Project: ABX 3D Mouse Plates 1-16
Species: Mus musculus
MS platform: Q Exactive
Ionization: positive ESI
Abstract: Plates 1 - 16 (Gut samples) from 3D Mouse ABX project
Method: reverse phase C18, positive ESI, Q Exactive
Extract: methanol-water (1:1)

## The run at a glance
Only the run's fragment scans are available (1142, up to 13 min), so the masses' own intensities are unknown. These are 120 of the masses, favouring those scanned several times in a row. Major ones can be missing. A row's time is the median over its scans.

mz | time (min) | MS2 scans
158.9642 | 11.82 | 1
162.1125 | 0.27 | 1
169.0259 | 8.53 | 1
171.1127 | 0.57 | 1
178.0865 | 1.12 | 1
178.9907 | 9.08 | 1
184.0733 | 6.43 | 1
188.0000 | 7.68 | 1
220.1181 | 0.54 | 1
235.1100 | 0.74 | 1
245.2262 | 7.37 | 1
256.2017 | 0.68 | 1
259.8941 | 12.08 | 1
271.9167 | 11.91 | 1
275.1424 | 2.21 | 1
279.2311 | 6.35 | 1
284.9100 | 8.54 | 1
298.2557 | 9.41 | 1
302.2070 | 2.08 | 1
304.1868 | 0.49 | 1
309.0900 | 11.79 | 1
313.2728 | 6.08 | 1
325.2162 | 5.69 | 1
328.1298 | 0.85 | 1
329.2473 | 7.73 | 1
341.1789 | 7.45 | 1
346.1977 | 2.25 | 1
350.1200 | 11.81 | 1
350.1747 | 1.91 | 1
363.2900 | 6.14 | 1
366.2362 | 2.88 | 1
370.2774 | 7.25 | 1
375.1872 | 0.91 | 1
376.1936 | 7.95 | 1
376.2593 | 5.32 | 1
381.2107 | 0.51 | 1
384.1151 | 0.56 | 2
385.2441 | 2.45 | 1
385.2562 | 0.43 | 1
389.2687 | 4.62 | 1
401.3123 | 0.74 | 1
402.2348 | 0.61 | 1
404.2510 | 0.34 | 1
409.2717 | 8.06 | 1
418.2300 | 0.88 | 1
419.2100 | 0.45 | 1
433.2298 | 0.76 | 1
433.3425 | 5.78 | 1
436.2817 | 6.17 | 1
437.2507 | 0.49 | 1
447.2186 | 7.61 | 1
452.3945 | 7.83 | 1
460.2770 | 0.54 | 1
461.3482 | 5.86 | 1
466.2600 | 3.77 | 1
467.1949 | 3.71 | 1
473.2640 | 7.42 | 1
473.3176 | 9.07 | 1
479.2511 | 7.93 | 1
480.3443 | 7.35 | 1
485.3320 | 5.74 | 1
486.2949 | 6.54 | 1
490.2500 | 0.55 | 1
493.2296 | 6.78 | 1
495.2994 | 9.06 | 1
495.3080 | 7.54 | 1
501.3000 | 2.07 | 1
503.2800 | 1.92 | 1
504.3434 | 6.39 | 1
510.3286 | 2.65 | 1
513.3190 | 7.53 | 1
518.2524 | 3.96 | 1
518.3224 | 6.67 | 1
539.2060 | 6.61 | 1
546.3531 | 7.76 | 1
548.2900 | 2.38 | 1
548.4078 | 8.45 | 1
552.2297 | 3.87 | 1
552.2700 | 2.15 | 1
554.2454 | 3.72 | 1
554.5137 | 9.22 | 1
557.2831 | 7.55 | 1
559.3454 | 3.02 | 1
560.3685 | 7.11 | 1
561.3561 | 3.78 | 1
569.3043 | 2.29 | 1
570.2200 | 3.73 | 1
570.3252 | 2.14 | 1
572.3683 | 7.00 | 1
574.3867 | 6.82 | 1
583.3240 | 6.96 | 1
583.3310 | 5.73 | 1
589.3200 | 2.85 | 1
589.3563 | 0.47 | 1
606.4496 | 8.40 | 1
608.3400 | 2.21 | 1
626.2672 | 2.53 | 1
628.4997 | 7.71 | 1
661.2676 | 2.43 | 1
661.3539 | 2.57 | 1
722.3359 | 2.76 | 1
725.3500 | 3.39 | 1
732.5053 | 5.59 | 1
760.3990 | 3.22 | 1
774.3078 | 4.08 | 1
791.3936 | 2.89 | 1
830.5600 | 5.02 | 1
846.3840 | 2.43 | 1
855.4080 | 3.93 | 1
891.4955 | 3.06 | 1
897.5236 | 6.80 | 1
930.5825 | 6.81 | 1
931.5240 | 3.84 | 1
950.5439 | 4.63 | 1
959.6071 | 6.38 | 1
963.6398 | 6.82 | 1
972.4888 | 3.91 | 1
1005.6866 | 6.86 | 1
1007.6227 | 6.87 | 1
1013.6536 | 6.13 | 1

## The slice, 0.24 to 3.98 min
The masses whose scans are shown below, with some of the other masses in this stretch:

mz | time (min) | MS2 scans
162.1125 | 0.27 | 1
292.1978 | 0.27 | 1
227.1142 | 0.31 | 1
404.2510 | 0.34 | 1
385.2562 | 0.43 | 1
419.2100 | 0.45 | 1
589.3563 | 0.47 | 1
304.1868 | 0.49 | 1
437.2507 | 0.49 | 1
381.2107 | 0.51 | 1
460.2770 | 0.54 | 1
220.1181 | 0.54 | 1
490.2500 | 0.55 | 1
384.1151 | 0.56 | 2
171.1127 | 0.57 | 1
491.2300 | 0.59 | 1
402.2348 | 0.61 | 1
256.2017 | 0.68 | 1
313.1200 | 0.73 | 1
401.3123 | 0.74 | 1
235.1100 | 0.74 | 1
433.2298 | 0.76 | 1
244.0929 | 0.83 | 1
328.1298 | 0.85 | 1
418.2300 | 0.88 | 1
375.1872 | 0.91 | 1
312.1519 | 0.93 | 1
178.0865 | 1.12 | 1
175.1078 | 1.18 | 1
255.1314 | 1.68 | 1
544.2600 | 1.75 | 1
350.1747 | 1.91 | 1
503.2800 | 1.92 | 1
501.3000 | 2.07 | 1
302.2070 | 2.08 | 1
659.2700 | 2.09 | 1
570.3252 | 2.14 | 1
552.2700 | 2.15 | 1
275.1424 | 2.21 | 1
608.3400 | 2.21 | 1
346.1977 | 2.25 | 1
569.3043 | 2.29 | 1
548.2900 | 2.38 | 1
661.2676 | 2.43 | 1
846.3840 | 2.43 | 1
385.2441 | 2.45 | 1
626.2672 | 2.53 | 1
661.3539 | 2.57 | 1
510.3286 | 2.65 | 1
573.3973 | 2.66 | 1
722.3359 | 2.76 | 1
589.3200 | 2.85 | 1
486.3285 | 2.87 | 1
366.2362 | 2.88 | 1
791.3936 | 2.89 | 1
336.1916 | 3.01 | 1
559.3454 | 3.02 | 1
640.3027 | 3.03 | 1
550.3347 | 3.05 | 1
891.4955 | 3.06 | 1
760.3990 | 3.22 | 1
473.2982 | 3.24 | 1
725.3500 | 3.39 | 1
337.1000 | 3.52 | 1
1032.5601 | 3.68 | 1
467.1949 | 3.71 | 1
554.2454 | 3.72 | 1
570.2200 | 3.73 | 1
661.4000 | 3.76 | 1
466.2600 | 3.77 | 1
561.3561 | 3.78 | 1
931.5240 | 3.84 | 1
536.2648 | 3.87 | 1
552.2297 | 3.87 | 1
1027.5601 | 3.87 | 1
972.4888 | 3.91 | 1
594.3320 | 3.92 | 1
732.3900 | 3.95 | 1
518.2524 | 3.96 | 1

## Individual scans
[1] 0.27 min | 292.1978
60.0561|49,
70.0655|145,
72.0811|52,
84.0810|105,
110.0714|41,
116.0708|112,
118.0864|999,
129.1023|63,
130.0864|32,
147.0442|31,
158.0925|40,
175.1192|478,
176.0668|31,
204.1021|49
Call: The ion is C11H26N5O4+. Another ion of the same compound would help confirm this. (p = 0.91).
Assigned peaks: 70.0655 C4H8N+; 72.0811 C4H10N+; 84.0810 C5H10N+; 110.0714 C5H8N3+; 116.0708 C5H10NO2+ loss of C6H16N4O2; 118.0864 C5H12NO2+ loss of C6H14N4O2; 175.1192 C6H15N4O2+ loss of C5H11NO2

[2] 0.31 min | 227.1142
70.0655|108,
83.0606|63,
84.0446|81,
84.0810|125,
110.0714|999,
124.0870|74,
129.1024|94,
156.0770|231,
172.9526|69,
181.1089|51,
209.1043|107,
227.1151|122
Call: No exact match. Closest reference: Histidinyl-Leucine, CC(C)CC(NC(=O)C(N)Cc1c[nH]cn1)C(=O)O ([M+H]+ 269.1608), shifted by -42.0470 (-C3H6). Formula C9H14N4O3, [M+H]+. The scaffold is a hypothesis.
Assigned peaks: 70.0655 C4H8N+ loss of C5H7N3O3; 83.0606 C4H7N2+ loss of C5H8N2O3; 84.0446 C4H6NO+ loss of C5H9N3O2; 84.0810 C5H10N+ loss of C4H5N3O3; 110.0714 C5H8N3+ loss of C4H7NO3; 156.0770 C6H10N3O2+ loss of C3H5NO; 181.1089 C8H13N4O+ loss of CH2O2; 209.1043 C9H13N4O2+ loss of H2O; 227.1151 precursor

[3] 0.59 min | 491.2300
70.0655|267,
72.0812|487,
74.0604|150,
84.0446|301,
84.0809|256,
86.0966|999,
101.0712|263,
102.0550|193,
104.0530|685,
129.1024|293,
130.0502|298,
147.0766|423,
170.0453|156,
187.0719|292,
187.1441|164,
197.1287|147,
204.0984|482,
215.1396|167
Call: Likely formula C19H34N6O7S ([M+H]+, ion C19H35N6O7S+). (p = 0.90). Likely class: Polypeptides.
Assigned peaks: 70.0655 C4H8N+; 72.0812 C4H10N+; 74.0604 C3H8NO+; 84.0446 C4H6NO+; 84.0809 C5H10N+; 86.0966 C5H12N+; 101.0712 C4H9N2O+; 102.0550 C4H8NO2+; 104.0530 C4H10NS+; 130.0502 C5H8NO3+; 147.0766 C5H11N2O3+; 187.1441 C9H19N2O2+; 197.1287 C10H17N2O2+; 204.0984 C7H14N3O4+; 215.1396 C10H19N2O3+
Chance of each structure for C19H34N6O7S [M+H]+: CSCCC(NC(=O)CNC(=O)C(N)C(C)C)C(=O)NCC(=O)NC(CCC(N)=O)C(=O)O: 0.12; CSCCC(NC(=O)C(NC(=O)CN)C(C)C)C(=O)NCC(=O)NC(CCC(N)=O)C(=O)O (in silico): 0.07; none of these: 0.81

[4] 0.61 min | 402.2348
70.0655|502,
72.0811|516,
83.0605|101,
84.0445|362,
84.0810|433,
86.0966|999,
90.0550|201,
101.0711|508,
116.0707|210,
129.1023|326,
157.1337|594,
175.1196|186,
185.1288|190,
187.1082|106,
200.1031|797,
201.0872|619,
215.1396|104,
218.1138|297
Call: Likely formula C17H31N5O6 ([M+H]+, ion C17H32N5O6+). (p = 0.99). Likely class: Polypeptides.
Assigned peaks: 70.0655 C4H8N+; 72.0811 C4H10N+; 83.0605 C4H7N2+; 84.0445 C4H6NO+; 84.0810 C5H10N+; 86.0966 C5H12N+; 90.0550 C3H8NO2+; 101.0711 C4H9N2O+; 116.0707 C5H10NO2+; 157.1337 C8H17N2O+; 175.1196 C6H15N4O2+; 185.1288 C9H17N2O2+; 187.1082 C8H15N2O3+; 200.1031 C8H14N3O3+; 201.0872 C8H13N2O4+; 215.1396 C10H19N2O3+ loss of C7H13N3O3; 218.1138 C8H16N3O4+ loss of C9H16N2O2

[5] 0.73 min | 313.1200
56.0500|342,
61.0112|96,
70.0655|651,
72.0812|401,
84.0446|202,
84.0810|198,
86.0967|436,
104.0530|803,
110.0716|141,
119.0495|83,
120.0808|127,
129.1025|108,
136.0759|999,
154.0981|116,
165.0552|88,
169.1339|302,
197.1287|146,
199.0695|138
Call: Likely formula C14H20N2O4S ([M+H]+, ion C14H21N2O4S+). (p = 0.90). Likely class: Carboxylic acids and derivatives.
Assigned peaks: 56.0500 C3H6N+; 61.0112 C2H5S+; 70.0655 C4H8N+; 72.0812 C4H10N+; 84.0446 C4H6NO+; 84.0810 C5H10N+; 86.0967 C5H12N+; 104.0530 C4H10NS+; 119.0495 C8H7O+ loss of C6H14N2O3S; 120.0808 C8H10N+ loss of C6H11NO4S; 136.0759 C8H10NO+ loss of C6H11NO3S; 165.0552 C9H9O3+ loss of C5H12N2OS; 169.1339 C9H17N2O+ loss of C5H4O3S; 197.1287 C10H17N2O2+ loss of C4H4O2S
Chance of each structure for C14H20N2O4S [M+H]+: Methionyl-tyrosine, CSCCC(N)C(=O)NC(Cc1ccc(O)cc1)C(=O)O: 0.49; Tyr-Met, CSCCC(NC(=O)C(N)Cc1ccc(O)cc1)C(=O)O: 0.04; none of these: 0.47

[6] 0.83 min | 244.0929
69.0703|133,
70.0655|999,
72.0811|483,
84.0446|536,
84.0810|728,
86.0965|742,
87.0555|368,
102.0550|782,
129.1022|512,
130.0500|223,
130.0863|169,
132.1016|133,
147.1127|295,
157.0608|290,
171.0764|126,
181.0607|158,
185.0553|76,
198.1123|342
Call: The ion is C9H14N3O5+. (p = 0.98). Likely class: Carboxylic acids and derivatives.
Assigned peaks: 69.0703 C5H9+ loss of C4H5N3O5; 70.0655 C4H8N+ loss of C5H6N2O5; 72.0811 C4H10N+ loss of C5H4N2O5; 84.0446 C4H6NO+ loss of C5H8N2O4; 84.0810 C5H10N+ loss of C4H4N2O5; 86.0965 C5H12N+ loss of C4H2N2O5; 87.0555 C3H7N2O+ loss of C6H7NO4; 102.0550 C4H8NO2+ loss of C5H6N2O3; 130.0500 C5H8NO3+ loss of C4H6N2O2; 130.0863 C6H12NO2+ loss of C3H2N2O3; 132.1016 C6H14NO2+ loss of C3N2O3; 157.0608 C6H9N2O3+ loss of C3H5NO2; 171.0764 C7H11N2O3+ loss of C2H3NO2; 181.0607 C8H9N2O3+ loss of CH5NO2; 185.0553 C7H9N2O4+ loss of C2H5NO

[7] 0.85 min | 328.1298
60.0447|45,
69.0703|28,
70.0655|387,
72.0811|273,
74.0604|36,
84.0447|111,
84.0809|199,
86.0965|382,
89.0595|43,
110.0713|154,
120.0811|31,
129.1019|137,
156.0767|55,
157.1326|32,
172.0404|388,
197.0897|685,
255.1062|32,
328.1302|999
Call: Likely formula C12H23N3O4S ([M+Na]+, ion C12H23N3NaO4S+). (p = 0.95).
Assigned peaks: 60.0447 C2H6NO+; 69.0703 C5H9+; 70.0655 C4H8N+; 72.0811 C4H10N+; 74.0604 C3H8NO+; 84.0447 C4H6NO+; 84.0809 C5H10N+; 86.0965 C5H12N+; 89.0595 C4H9O2+; 110.0713 C5H8N3+; 120.0811 C8H10N+; 156.0767 C6H10N3O2+ loss of C6H13NaO2S; 197.0897 C7H14N2NaO3+ loss of C5H9NOS; 328.1302 precursor

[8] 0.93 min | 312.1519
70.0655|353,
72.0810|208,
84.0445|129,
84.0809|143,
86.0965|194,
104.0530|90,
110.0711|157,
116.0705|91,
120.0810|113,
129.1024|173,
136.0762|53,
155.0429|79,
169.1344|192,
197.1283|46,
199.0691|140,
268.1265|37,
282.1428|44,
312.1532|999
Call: The ion is C9H22N5O7+. May be an in-source fragment. (p = 0.92).
Assigned peaks: 70.0655 C4H8N+; 72.0810 C4H10N+; 84.0445 C4H6NO+; 84.0809 C5H10N+; 86.0965 C5H12N+; 110.0711 C5H8N3+; 116.0705 C5H10NO2+ loss of C4H12N4O5; 197.1283 C8H15N5O+•; 312.1532 precursor

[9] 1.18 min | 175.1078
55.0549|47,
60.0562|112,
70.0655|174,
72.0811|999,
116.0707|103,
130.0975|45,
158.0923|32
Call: Likely formula C7H14N2O3 ([M+H]+, ion C7H15N2O3+). (p = 0.98). Likely class: Carboxylic acids and derivatives.
Assigned peaks: 55.0549 C4H7+ loss of C3H8N2O3; 70.0655 C4H8N+ loss of C3H7NO3; 72.0811 C4H10N+ loss of C3H5NO3; 116.0707 C5H10NO2+ loss of C2H5NO
Chance of each structure for C7H14N2O3 [M+H]+: val-gly, CC(C)C(N)C(=O)NCC(=O)O: 0.27; Gly-Val, CC(C)C(NC(=O)CN)C(=O)O: 0.14; none of these: 0.59

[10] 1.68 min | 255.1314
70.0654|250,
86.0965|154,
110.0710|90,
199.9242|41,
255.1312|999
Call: Likely formula C10H20N2O4 ([M+Na]+, ion C10H20N2NaO4+). (p = 0.93). Likely class: Carboxylic acids and derivatives. Another ion of the same compound would help confirm this.
Assigned peaks: 70.0654 C4H8N+ loss of C6H12NNaO4; 86.0965 C5H12N+ loss of C5H8NNaO4; 255.1312 precursor

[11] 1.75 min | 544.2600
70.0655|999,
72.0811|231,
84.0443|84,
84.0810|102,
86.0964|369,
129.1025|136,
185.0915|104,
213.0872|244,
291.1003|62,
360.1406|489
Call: Likely formula C23H37N5O10 ([M+H]+, ion C23H38N5O10+). (p = 0.99). Likely class: Polypeptides.
Assigned peaks: 70.0655 C4H8N+; 72.0811 C4H10N+; 84.0443 C4H6NO+; 84.0810 C5H10N+; 86.0964 C5H12N+; 185.0915 C8H13N2O3+; 213.0872 C9H13N2O4+; 360.1406 C14H22N3O8+ loss of C9H16N2O2

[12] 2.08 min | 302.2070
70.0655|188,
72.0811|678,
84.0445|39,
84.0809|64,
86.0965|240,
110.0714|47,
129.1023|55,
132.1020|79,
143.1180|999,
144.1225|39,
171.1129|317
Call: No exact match. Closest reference: H-Leu-Ile-OH, CCC(C)C(NC(=O)C(N)CC(C)C)C(=O)O ([M+H]+ 245.1860), shifted by +57.0215 (+C2H3NO). Formula C14H27N3O4, [M+H]+. The formula is firmer than the structure.
Assigned peaks: 70.0655 C4H8N+; 72.0811 C4H10N+; 84.0809 C5H10N+; 86.0965 C5H12N+; 132.1020 C6H14NO2+ loss of C8H14N2O2; 143.1180 C7H15N2O+ loss of C7H13NO3

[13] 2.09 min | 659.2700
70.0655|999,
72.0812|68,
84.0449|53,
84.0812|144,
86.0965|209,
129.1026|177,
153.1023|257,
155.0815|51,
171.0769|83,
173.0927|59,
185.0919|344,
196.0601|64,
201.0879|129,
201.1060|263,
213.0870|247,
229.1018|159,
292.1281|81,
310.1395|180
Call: Likely formula C27H42N6O11S ([M+H]+, ion C27H43N6O11S+). (p = 0.91). Likely class: Polypeptides.
Assigned peaks: 70.0655 C4H8N+; 72.0812 C4H10N+; 84.0449 C4H6NO+; 84.0812 C5H10N+; 86.0965 C5H12N+; 153.1023 C8H13N2O+; 155.0815 C7H11N2O2+; 171.0769 C7H11N2O3+; 173.0927 C7H13N2O3+; 185.0919 C8H13N2O3+; 196.0601 C9H10NO4+; 201.1060 C9H17N2OS+; 213.0870 C9H13N2O4+; 229.1018 C18H13+; 310.1395 C14H20N3O5+
Chance of each structure for C27H42N6O11S [M+H]+: CSCCC(NC(=O)C1CCCN1C(=O)C(CC(=O)O)NC(=O)C1CCCN1)C(=O)NC(CCC(=O)O)C(=O)NC(C)C(=O)O (in silico): 0.05; CSCCC(NC(=O)C1CCCN1C(=O)C1CCCN1C(=O)C(N)CC(=O)O)C(=O)NC(CCC(=O)O)C(=O)NC(C)C(=O)O (in silico): 0.05; none of these: 0.90

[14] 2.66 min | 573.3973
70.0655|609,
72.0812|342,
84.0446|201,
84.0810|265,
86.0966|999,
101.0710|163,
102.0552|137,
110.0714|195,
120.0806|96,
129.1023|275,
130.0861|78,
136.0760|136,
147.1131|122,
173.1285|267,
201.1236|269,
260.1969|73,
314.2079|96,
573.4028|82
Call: Likely formula C27H52N6O7 ([M+H]+, ion C27H53N6O7+). (p = 0.95). Likely class: Carboxylic acids and derivatives.
Assigned peaks: 70.0655 C4H8N+; 72.0812 C4H10N+; 84.0446 C4H6NO+; 84.0810 C5H10N+; 86.0966 C5H12N+; 101.0710 C4H9N2O+; 102.0552 C4H8NO2+; 110.0714 C5H8N3+; 120.0806 C8H10N+; 130.0861 C6H12NO2+; 136.0760 C8H10NO+; 147.1131 C6H15N2O2+; 173.1285 C8H17N2O2+; 201.1236 C9H17N2O3+; 260.1969 C12H26N3O3+; 314.2079 C15H28N3O4+; 573.4028 precursor

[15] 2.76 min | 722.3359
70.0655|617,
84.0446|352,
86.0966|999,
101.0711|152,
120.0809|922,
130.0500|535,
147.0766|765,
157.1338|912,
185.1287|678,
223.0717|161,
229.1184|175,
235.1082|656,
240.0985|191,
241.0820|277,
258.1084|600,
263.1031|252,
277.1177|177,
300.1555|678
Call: Likely formula C32H47N7O12 ([M+H]+, ion C32H48N7O12+). (p = 0.96).
Assigned peaks: 70.0655 C4H8N+; 84.0446 C4H6NO+; 86.0966 C5H12N+; 101.0711 C4H9N2O+; 120.0809 C8H10N+; 130.0500 C5H8NO3+; 147.0766 C5H11N2O3+; 157.1338 C8H17N2O+; 185.1287 C9H17N2O2+; 223.0717 C10H11N2O4+; 229.1184 C10H17N2O4+; 235.1082 C12H15N2O3+; 241.0820 C10H13N2O5+; 258.1084 C10H16N3O5+; 277.1177 C14H17N2O4+; 300.1555 C13H22N3O5+
Chance of each structure for C32H47N7O12 [M+H]+: CC(C)CC(NC(=O)C(C)N)C(=O)NC(CC(=O)O)C(=O)NC(Cc1ccccc1)C(=O)NC(CCC(=O)O)C(=O)NC(CCC(N)=O)C(=O)O (in silico): 0.10; none of these: 0.90

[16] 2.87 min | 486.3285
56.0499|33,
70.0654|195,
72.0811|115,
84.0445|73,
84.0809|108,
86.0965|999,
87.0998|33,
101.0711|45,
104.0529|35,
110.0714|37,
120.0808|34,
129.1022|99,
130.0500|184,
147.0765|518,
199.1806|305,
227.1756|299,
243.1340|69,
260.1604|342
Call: Likely formula C23H43N5O6 ([M+H]+, ion C23H44N5O6+). (p = 0.97).
Assigned peaks: 70.0654 C4H8N+; 72.0811 C4H10N+; 84.0445 C4H6NO+; 84.0809 C5H10N+; 86.0965 C5H12N+; 101.0711 C4H9N2O+; 130.0500 C5H8NO3+; 147.0765 C5H11N2O3+; 199.1806 C11H23N2O+; 227.1756 C12H23N2O2+; 243.1340 C11H19N2O4+; 260.1604 C11H22N3O4+

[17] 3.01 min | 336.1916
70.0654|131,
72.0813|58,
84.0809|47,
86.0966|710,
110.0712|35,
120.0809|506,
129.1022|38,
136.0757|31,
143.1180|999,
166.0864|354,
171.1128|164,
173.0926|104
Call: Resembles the [M+H]+ spectrum of H-Leu-Phe-OH (CC(C)CC(N)C(=O)NC(Cc1ccccc1)C(=O)O, m/z 279.1703); the precursor differs by +C2H3NO. That gives C17H25N3O4 ([M+H]+). The scaffold is a hypothesis.
Assigned peaks: 70.0654 C4H8N+; 72.0813 C4H10N+; 84.0809 C5H10N+; 86.0966 C5H12N+; 110.0712 C5H8N3+; 120.0809 C8H10N+; 136.0757 C8H10NO+; 143.1180 C7H15N2O+ loss of C10H11NO3; 166.0864 C9H12NO2+ loss of C8H14N2O2; 173.0926 C7H13N2O3+ loss of C10H13NO

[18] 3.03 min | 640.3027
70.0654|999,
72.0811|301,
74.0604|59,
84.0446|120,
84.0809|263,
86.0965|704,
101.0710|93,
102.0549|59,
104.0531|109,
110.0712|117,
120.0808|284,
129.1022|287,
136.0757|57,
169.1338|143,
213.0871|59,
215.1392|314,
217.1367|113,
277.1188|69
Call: The ion is C29H46N5O9S+. (p = 0.94).
Assigned peaks: 70.0654 C4H8N+; 72.0811 C4H10N+; 74.0604 C3H8NO+; 84.0446 C4H6NO+; 84.0809 C5H10N+; 86.0965 C5H12N+; 101.0710 C4H9N2O+; 102.0549 C4H8NO2+; 104.0531 C4H10NS+; 110.0712 C5H8N3+; 120.0808 C8H10N+; 136.0757 C8H10NO+; 169.1338 C9H17N2O+; 213.0871 C9H13N2O4+; 215.1392 C10H19N2O3+; 217.1367 C10H21N2OS+; 277.1188 C14H17N2O4+

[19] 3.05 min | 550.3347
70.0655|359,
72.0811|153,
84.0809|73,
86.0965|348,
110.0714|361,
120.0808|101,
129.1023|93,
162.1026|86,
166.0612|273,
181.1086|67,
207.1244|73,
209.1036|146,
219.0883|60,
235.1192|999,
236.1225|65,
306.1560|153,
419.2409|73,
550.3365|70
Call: Likely formula C26H43N7O6 ([M+H]+, ion C26H44N7O6+). (p = 0.96). Likely class: Polypeptides.
Assigned peaks: 70.0655 C4H8N+; 72.0811 C4H10N+; 84.0809 C5H10N+; 86.0965 C5H12N+; 110.0714 C5H8N3+; 120.0808 C8H10N+; 162.1026 C9H12N3+; 166.0612 C7H8N3O2+; 181.1086 C8H13N4O+; 207.1244 C10H15N4O+; 209.1036 C9H13N4O2+; 219.0883 C10H11N4O2+; 235.1192 C11H15N4O2+; 306.1560 C14H20N5O3+; 419.2409 C20H31N6O4+ loss of C6H13NO2; 550.3365 precursor

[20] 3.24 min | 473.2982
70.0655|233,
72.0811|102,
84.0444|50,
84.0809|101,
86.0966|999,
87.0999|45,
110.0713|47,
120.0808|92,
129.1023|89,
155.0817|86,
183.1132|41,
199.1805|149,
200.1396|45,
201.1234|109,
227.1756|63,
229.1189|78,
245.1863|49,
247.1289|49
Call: The ion is C22H41N4O7+. (p = 0.99).
Assigned peaks: 70.0655 C4H8N+; 72.0811 C4H10N+; 84.0444 C4H6NO+; 84.0809 C5H10N+; 86.0966 C5H12N+; 110.0713 C5H8N3+; 120.0808 C8H10N+; 155.0817 C7H11N2O2+; 183.1132 C9H15N2O2+; 199.1805 C11H23N2O+; 200.1396 C9H18N3O2+; 201.1234 C9H17N2O3+; 227.1756 C12H23N2O2+; 229.1189 C10H17N2O4+; 245.1863 C12H25N2O3+; 247.1289 C10H19N2O5+

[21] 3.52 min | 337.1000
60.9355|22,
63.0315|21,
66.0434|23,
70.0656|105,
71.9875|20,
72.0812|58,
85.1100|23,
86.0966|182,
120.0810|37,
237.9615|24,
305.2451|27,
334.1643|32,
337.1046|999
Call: Fragments with one fitting formula: 120.0810 C8H10N+, 86.0966 C5H12N+, 72.0812 C4H10N+, 70.0656 C4H8N+. Often a marker: 120.0810 (phenylalanine immonium), 86.0966 (leucine or isoleucine immonium), 70.0656 (proline immonium); isomers are possible. Formula candidates: C19H17N2O2S+, score 0.44; C13H18N2NaO7+, score 0.34.

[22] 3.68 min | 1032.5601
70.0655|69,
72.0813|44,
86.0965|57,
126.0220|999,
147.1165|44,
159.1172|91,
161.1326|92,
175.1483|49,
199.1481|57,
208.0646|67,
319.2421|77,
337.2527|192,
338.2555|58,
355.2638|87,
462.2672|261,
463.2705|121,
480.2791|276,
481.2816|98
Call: Fragments with one fitting formula: 161.1326 C12H17+, 159.1172 C12H15+, 86.0965 C5H12N+, 70.0655 C4H8N+.

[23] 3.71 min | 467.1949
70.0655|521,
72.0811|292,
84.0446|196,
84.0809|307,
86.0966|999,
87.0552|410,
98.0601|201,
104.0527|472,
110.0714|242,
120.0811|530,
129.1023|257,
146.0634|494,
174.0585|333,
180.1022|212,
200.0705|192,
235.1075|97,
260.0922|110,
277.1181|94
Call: Fragments with one fitting formula: 120.0811 C8H10N+, 110.0714 C5H8N3+, 98.0601 C5H8NO+, 87.0552 C3H7N2O+, 86.0966 C5H12N+, 84.0809 C5H10N+, 84.0446 C4H6NO+, 72.0811 C4H10N+, 70.0655 C4H8N+. Often a marker: 120.0811 (phenylalanine immonium), 110.0714 (histidine immonium), 86.0966 (leucine or isoleucine immonium); isomers are possible. Formula candidates: C21H31N4O6S+, score 0.09.

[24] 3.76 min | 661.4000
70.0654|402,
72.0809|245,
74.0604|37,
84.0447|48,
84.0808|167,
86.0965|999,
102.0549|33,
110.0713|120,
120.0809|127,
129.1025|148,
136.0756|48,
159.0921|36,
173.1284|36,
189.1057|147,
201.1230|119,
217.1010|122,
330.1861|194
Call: Fragments with one fitting formula: 120.0809 C8H10N+, 110.0713 C5H8N3+, 86.0965 C5H12N+, 84.0808 C5H10N+, 72.0809 C4H10N+, 70.0654 C4H8N+. Often a marker: 86.0965 (leucine or isoleucine immonium), 84.0808 (lysine or pipecolate immonium), 70.0654 (proline immonium); isomers are possible. Formula candidates: C43H53N2O4+, score 0.12.

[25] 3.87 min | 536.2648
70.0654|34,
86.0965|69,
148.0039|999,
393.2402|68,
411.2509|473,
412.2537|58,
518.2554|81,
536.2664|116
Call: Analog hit: Taurodeoxycholic acid | CC(CCC(=O)NCCS(=O)(=O)O)C1CCC2C3CCC4CC(O)CCC4(C)C3CC(O)C12C | [M+Na]+ | delta +13.9793 | +O -H2. So [M+Na]+ of C26H43NO7S. The formula is firmer than the structure.
Assigned peaks: 411.2509 C24H36NaO4+ loss of C2H7NO3S; 518.2554 C26H41NNaO6S+ loss of H2O; 536.2664 precursor

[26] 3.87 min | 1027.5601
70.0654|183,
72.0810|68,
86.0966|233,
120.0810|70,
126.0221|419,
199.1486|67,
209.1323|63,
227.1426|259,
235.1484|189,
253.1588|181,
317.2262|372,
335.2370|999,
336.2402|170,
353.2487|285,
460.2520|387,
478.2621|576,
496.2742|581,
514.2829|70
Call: The ion is C52H87N2O14S2+. (p = 0.97). Likely class: Steroids and steroid derivatives.
Assigned peaks: 70.0654 C4H8N+; 72.0810 C4H10N+; 86.0966 C5H12N+; 120.0810 C8H10N+; 126.0221 C2H8NO3S+; 199.1486 C15H19+; 227.1426 C16H19O+; 460.2520 C26H38NO4S+

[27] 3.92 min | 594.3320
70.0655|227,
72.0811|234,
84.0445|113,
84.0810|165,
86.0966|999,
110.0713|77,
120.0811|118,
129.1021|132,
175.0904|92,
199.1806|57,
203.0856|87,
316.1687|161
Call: The ion is C29H48N5O6S+. (p = 0.99).
Assigned peaks: 70.0655 C4H8N+; 72.0811 C4H10N+; 84.0445 C4H6NO+; 84.0810 C5H10N+; 86.0966 C5H12N+; 110.0713 C5H8N3+; 120.0811 C8H10N+; 175.0904 C7H15N2OS+; 199.1806 C11H23N2O+

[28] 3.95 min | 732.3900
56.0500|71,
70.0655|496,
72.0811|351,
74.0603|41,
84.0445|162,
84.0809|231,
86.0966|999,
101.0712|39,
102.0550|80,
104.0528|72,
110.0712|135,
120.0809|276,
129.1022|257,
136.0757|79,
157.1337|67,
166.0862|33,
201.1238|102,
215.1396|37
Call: Fragments with one fitting formula: 157.1337 C8H17N2O+, 136.0757 C8H10NO+, 120.0809 C8H10N+, 110.0712 C5H8N3+, 102.0550 C4H8NO2+, 86.0966 C5H12N+, 84.0809 C5H10N+, 84.0445 C4H6NO+, 72.0811 C4H10N+, 70.0655 C4H8N+, 56.0500 C3H6N+. Often a marker: 120.0809 (phenylalanine immonium), 86.0966 (leucine or isoleucine immonium), 84.0809 (lysine or pipecolate immonium); isomers are possible.

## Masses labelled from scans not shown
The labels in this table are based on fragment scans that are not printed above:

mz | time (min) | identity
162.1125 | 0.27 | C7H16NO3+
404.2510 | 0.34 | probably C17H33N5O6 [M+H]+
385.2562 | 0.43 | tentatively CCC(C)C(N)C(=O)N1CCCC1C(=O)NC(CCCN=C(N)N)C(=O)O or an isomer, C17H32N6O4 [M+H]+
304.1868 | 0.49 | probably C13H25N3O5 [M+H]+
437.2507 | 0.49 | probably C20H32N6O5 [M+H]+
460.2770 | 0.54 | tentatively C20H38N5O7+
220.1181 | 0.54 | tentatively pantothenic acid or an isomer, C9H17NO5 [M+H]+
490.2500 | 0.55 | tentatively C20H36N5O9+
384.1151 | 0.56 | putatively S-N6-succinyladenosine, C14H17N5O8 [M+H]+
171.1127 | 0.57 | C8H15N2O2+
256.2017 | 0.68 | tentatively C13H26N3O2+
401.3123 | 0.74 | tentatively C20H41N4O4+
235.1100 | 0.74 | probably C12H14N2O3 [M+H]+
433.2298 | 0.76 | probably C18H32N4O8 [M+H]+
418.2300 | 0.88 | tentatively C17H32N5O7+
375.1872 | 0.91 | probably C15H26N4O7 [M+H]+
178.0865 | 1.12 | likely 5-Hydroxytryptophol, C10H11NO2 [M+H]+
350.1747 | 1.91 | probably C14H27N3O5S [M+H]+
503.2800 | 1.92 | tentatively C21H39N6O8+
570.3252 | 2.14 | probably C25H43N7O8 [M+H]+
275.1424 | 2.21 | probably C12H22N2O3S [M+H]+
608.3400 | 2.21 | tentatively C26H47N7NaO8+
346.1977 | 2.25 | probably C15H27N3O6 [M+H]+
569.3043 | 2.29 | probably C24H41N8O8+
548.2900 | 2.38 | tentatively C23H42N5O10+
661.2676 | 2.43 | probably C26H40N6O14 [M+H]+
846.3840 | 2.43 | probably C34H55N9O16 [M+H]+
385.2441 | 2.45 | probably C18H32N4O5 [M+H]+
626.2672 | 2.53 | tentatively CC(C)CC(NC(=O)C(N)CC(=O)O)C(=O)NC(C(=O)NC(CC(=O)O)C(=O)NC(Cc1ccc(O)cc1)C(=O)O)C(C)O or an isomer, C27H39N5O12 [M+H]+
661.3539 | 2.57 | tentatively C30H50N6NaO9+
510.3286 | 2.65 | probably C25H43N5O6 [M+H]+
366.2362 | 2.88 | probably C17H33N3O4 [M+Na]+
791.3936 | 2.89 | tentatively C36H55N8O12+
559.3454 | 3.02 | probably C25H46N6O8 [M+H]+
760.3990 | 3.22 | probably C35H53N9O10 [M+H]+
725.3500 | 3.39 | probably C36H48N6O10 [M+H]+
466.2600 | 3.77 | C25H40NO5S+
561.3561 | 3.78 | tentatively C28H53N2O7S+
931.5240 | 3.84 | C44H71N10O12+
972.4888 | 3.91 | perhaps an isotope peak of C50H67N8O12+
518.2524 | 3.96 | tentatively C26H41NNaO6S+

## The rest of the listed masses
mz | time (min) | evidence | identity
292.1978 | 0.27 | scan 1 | probably C11H26N5O4+
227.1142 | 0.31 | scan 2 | probably C9H14N4O3 [M+H]+
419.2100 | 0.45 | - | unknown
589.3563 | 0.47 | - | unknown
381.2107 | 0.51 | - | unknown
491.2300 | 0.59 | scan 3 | probably C19H34N6O7S [M+H]+
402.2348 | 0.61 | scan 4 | probably C17H31N5O6 [M+H]+
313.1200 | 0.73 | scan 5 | probably C14H20N2O4S [M+H]+
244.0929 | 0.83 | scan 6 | C9H14N3O5+
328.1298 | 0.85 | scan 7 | probably C12H23N3O4S [M+Na]+
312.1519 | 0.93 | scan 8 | probably C9H22N5O7+
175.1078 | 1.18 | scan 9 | probably C7H14N2O3 [M+H]+
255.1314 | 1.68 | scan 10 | probably C10H20N2O4 [M+Na]+
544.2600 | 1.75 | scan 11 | probably C23H37N5O10 [M+H]+
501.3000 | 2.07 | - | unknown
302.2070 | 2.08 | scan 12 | probably C14H27N3O4 [M+H]+
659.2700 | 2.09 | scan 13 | probably C27H42N6O11S [M+H]+
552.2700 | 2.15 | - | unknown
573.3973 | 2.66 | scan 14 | probably C27H52N6O7 [M+H]+
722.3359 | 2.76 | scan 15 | probably C32H47N7O12 [M+H]+
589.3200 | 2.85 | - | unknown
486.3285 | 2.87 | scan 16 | probably C23H43N5O6 [M+H]+
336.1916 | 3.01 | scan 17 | probably C17H25N3O4 [M+H]+
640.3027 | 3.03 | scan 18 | C29H46N5O9S+
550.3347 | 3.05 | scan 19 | probably C26H43N7O6 [M+H]+
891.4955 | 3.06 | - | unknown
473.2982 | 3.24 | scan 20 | C22H41N4O7+
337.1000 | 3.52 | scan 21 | unknown
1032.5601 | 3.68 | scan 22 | unknown
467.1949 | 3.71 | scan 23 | unknown
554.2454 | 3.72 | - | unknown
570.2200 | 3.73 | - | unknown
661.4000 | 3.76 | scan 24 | unknown
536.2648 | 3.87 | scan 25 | probably C26H43NO7S [M+Na]+
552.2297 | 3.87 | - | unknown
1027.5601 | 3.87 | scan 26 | C52H87N2O14S2+
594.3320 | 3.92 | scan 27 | C29H48N5O6S+
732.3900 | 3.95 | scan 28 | unknown